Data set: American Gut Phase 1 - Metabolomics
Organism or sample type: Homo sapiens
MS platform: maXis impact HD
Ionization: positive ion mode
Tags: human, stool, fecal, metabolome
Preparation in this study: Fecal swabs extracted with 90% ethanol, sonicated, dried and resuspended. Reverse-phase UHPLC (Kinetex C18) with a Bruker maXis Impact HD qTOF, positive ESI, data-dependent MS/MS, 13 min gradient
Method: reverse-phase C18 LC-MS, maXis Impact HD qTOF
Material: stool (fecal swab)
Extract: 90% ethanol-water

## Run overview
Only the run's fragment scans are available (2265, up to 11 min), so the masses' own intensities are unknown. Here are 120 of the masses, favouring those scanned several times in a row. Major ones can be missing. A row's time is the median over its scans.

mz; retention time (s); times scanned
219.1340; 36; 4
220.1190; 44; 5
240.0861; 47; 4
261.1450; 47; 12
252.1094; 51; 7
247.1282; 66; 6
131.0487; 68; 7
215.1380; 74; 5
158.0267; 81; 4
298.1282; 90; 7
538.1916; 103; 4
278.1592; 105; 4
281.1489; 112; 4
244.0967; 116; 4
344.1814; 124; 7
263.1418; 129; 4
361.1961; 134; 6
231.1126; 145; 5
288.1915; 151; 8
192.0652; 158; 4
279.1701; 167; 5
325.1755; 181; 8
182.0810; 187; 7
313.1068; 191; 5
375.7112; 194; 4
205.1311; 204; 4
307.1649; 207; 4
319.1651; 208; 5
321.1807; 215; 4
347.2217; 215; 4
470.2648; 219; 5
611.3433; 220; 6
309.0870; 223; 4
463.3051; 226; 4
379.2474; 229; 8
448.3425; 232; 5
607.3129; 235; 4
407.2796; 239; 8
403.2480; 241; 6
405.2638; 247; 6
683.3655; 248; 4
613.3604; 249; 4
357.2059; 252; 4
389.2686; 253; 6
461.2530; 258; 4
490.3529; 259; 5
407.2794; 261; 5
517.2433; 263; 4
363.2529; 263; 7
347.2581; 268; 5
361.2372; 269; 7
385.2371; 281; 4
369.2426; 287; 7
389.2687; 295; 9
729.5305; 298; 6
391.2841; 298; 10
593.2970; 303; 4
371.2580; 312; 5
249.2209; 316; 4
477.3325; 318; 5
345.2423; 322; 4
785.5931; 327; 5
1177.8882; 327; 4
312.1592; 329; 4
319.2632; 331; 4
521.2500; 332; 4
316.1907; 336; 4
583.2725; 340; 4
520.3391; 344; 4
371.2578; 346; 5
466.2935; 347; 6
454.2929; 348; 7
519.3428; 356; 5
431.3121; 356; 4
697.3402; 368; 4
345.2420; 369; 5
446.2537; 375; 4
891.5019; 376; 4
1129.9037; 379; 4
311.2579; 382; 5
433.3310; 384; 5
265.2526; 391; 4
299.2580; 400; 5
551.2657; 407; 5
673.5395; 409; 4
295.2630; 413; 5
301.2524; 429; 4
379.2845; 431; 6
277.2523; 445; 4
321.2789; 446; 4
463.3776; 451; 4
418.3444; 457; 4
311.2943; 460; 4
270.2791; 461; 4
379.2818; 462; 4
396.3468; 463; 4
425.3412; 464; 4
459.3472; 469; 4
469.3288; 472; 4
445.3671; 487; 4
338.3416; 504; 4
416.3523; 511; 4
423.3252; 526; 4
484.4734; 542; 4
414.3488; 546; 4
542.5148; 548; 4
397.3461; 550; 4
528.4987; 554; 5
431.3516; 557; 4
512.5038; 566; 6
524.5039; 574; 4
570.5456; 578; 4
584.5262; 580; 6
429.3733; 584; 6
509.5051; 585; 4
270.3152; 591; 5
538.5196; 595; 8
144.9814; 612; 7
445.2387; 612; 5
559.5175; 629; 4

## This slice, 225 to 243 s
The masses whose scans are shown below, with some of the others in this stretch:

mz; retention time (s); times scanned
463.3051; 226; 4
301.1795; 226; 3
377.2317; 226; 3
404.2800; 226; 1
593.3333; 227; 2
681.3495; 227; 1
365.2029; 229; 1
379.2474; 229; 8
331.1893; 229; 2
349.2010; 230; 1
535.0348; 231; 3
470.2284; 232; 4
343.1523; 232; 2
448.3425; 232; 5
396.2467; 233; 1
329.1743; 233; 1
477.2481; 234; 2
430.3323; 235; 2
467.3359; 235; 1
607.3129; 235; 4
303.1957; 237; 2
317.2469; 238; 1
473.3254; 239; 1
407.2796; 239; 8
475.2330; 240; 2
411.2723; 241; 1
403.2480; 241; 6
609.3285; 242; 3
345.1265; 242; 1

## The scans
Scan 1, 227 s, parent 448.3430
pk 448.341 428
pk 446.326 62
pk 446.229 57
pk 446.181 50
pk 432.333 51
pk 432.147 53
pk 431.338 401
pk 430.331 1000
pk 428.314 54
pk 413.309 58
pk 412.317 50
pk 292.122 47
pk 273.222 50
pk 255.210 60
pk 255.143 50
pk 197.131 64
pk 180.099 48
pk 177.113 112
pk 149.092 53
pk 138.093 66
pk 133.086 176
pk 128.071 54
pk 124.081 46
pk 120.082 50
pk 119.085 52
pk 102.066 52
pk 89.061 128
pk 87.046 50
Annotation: Composition C27H46NO4+; not identified further. Estimated probability 0.91.
Fragment ions:
  m/z 448.341 C27H46NO4+ precursor
  m/z 431.338 C27H45NO3+•
  m/z 430.331 C27H44NO3+ (H2O lost)
  m/z 273.222 C19H29O+
  m/z 255.210 C19H27+
  m/z 128.071 C6H10NO2+
  m/z 119.085 C9H11+

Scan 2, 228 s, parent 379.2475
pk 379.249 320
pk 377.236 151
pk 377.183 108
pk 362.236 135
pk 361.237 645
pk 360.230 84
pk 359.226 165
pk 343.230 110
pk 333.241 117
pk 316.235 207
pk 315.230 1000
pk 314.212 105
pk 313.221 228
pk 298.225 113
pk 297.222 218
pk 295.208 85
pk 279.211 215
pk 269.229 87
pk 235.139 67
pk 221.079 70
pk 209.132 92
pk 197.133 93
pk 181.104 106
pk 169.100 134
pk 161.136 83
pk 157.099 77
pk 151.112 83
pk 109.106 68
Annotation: Ion C22H35O5+, likely [M+H]+ of C22H34O5; structure open. Estimated probability 0.72.
Fragment ions:
  m/z 379.249 C22H35O5+ precursor
  m/z 361.237 C22H33O4+ (H2O lost)
  m/z 333.241 C21H33O3+ (CH2O2 lost)
  m/z 315.230 C21H31O2+ (CH2O2 + H2O lost)
  m/z 279.211 C21H27+
  m/z 197.133 C15H17+

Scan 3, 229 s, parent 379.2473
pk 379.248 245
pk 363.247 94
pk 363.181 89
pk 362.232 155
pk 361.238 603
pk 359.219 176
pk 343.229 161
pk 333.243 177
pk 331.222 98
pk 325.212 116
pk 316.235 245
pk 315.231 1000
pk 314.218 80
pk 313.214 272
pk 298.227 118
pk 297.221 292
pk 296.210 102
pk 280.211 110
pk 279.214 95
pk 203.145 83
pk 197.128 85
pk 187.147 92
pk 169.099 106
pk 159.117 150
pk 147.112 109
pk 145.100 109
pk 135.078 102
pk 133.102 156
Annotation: Composition C22H35O5+; not identified further.

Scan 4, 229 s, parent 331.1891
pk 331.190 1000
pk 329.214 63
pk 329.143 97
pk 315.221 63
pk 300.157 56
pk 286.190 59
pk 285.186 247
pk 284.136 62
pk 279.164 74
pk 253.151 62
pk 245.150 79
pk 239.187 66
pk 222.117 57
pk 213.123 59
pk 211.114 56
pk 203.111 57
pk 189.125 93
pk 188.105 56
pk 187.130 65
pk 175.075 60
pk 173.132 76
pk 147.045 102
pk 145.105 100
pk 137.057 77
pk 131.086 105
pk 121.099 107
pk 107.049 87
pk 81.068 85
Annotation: Low-mass fragments fit 173.132 C13H17+, 107.049 C7H7O+.

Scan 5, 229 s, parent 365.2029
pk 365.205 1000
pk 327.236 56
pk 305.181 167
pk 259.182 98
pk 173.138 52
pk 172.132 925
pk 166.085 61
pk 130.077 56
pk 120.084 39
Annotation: Losses from the precursor: C2H4O2 to 305.181. Formula candidates: C14H29N4O7+, score 0.16.

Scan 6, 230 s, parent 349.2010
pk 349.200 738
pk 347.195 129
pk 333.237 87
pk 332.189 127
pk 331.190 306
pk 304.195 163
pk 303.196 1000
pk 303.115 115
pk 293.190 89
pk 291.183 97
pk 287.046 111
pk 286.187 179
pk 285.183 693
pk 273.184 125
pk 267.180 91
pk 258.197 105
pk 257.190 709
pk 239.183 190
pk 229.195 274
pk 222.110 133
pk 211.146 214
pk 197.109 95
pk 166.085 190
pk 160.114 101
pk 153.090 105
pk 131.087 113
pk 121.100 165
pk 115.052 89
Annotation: Ion C20H29O5+, likely [M+H]+ of C20H28O5; structure open.

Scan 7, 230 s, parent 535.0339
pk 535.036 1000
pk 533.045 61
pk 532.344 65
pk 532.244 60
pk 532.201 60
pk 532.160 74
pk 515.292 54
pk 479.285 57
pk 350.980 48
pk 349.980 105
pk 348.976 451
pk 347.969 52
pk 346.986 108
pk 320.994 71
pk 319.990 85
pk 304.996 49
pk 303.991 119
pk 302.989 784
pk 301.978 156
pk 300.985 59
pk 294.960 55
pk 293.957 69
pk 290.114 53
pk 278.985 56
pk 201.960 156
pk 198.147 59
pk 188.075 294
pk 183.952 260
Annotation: Formula candidates: C14H21N2O16P2+, score 0.18.

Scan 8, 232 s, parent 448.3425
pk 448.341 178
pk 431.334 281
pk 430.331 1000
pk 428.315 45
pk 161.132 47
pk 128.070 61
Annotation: Composition C27H46NO4+; not identified further. Estimated probability 1.00. Class: Steroids and steroid derivatives.
Fragment ions:
  m/z 448.341 C27H46NO4+ precursor
  m/z 430.331 C27H44NO3+ (H2O lost)
  m/z 161.132 C12H17+
  m/z 128.070 C6H10NO2+

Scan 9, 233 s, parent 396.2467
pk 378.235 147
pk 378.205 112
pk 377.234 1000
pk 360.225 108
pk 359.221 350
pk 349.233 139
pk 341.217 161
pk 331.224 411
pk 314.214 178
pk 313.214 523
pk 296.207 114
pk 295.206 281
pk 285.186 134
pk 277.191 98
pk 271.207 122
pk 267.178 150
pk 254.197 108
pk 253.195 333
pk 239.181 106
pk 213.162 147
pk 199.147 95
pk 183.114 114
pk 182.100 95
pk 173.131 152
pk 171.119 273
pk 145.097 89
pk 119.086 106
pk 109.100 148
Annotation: Low-mass fragments fit 145.097 C6H13N2O2+, 119.086 C9H11+.

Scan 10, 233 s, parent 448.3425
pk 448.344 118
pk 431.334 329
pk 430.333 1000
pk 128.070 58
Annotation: Composition C27H46NO4+; not identified further. This scan alone may not settle the call.

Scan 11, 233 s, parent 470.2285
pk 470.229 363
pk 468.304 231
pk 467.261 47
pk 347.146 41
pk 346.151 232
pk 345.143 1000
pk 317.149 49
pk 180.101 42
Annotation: Formula candidates: C25H32N3O6+, score 0.22.

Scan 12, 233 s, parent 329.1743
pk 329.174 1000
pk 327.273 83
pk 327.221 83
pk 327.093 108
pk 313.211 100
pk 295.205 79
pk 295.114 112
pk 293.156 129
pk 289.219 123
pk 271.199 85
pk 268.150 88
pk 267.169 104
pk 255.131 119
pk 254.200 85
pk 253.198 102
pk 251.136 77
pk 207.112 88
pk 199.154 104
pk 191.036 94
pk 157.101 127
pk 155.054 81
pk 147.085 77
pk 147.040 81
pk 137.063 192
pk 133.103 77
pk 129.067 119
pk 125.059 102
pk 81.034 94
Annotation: Ion formula probably C20H25O4+.

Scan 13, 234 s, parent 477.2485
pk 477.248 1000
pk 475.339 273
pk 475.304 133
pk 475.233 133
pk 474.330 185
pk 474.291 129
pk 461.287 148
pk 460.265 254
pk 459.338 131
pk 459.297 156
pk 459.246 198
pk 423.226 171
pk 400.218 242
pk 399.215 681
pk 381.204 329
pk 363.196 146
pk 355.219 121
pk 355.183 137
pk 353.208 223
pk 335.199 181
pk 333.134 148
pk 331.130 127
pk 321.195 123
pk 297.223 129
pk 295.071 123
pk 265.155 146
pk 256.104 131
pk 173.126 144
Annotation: Ion formula probably C26H37O8+.

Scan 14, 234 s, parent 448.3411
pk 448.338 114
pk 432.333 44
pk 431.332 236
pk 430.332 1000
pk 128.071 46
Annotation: Ion formula probably C27H46NO4+. Estimated probability 0.89. Class: Steroids and steroid derivatives. This scan alone may not settle the call.
Fragment ions:
  m/z 448.338 C27H46NO4+ precursor
  m/z 430.332 C27H44NO3+ (H2O lost)

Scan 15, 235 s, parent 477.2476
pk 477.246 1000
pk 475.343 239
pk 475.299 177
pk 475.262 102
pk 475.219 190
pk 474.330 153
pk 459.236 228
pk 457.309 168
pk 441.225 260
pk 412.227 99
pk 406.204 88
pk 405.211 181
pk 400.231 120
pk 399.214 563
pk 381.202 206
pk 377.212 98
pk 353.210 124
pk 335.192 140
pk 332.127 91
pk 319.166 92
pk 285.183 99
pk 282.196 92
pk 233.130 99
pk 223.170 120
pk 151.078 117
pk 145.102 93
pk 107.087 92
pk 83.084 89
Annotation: Ion formula probably C26H37O8+.

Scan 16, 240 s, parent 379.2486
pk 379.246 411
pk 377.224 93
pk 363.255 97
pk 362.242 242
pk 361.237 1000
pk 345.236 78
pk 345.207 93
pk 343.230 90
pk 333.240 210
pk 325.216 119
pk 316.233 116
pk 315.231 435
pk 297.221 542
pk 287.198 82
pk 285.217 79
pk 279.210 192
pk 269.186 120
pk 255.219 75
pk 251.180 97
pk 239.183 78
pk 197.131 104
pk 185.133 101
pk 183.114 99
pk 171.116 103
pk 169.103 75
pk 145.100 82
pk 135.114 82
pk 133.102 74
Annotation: Ion C22H35O5+, likely [M+H]+ of C22H34O5; structure open. Estimated probability 0.90.
Fragment ions:
  m/z 379.246 C22H35O5+ precursor
  m/z 361.237 C22H33O4+ (H2O lost)
  m/z 333.240 C21H33O3+ (CH2O2 lost)
  m/z 325.216 C22H29O2+ (3 H2O lost)
  m/z 315.231 C21H31O2+ (CH2O2 + H2O lost)
  m/z 297.221 C21H29O+
  m/z 279.210 C21H27+
  m/z 251.180 C19H23+
  m/z 171.116 C13H15+
  m/z 145.100 C11H13+
  m/z 133.102 C10H13+

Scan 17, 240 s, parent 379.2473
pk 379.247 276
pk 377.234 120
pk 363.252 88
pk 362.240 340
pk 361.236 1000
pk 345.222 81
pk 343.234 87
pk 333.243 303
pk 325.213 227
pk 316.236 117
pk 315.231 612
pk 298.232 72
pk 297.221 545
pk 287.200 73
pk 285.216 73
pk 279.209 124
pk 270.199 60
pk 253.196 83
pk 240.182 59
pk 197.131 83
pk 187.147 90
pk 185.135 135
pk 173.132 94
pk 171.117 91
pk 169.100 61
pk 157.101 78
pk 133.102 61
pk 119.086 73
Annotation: Ion C22H35O5+, likely [M+H]+ of C22H34O5; structure open. Estimated probability 0.91.
Fragment ions:
  m/z 379.247 C22H35O5+ precursor
  m/z 361.236 C22H33O4+ (H2O lost)
  m/z 333.243 C21H33O3+ (CH2O2 lost)
  m/z 315.231 C21H31O2+ (CH2O2 + H2O lost)
  m/z 297.221 C21H29O+
  m/z 287.200 C19H27O2+ (C3H8O3 lost)
  m/z 279.209 C21H27+
  m/z 253.196 C19H25+
  m/z 187.147 C14H19+
  m/z 173.132 C13H17+
  m/z 171.117 C13H15+
  m/z 169.100 C13H13+
  m/z 157.101 C12H13+
  m/z 119.086 C9H11+

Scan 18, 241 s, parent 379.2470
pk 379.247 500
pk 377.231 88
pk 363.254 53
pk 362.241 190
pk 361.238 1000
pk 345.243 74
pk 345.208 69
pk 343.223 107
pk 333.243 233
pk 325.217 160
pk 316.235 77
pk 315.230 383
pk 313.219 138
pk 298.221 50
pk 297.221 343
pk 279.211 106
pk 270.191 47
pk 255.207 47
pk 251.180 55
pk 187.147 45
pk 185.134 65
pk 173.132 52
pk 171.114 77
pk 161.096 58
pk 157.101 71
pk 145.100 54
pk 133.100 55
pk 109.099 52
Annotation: Ion C22H35O5+, likely [M+H]+ of C22H34O5; structure open. Estimated probability 0.91.
Fragment ions:
  m/z 379.247 C22H35O5+ precursor
  m/z 361.238 C22H33O4+ (H2O lost)
  m/z 297.221 C21H29O+
  m/z 279.211 C21H27+
  m/z 187.147 C14H19+
  m/z 173.132 C13H17+
  m/z 161.096 C11H13O+
  m/z 157.101 C12H13+
  m/z 133.100 C10H13+

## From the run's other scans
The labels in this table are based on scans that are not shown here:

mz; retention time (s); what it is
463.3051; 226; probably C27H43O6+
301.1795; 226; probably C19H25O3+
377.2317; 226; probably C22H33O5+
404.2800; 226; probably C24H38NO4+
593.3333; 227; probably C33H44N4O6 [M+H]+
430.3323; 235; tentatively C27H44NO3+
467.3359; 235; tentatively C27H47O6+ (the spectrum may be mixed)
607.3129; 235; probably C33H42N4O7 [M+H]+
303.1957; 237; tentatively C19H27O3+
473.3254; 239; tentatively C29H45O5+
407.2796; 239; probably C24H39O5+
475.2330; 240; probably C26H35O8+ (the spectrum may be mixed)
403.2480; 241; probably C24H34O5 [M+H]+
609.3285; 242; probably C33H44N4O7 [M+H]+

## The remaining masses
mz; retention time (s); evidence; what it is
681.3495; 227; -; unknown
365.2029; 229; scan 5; unknown
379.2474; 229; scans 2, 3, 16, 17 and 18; probably C22H34O5 [M+H]+
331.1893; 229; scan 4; unknown
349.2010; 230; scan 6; probably C20H28O5 [M+H]+
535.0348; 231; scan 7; unknown
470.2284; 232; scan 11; unknown
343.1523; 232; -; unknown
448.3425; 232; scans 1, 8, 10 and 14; C27H46NO4+
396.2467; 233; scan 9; unknown
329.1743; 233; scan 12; tentatively C20H25O4+
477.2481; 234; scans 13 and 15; tentatively C26H37O8+
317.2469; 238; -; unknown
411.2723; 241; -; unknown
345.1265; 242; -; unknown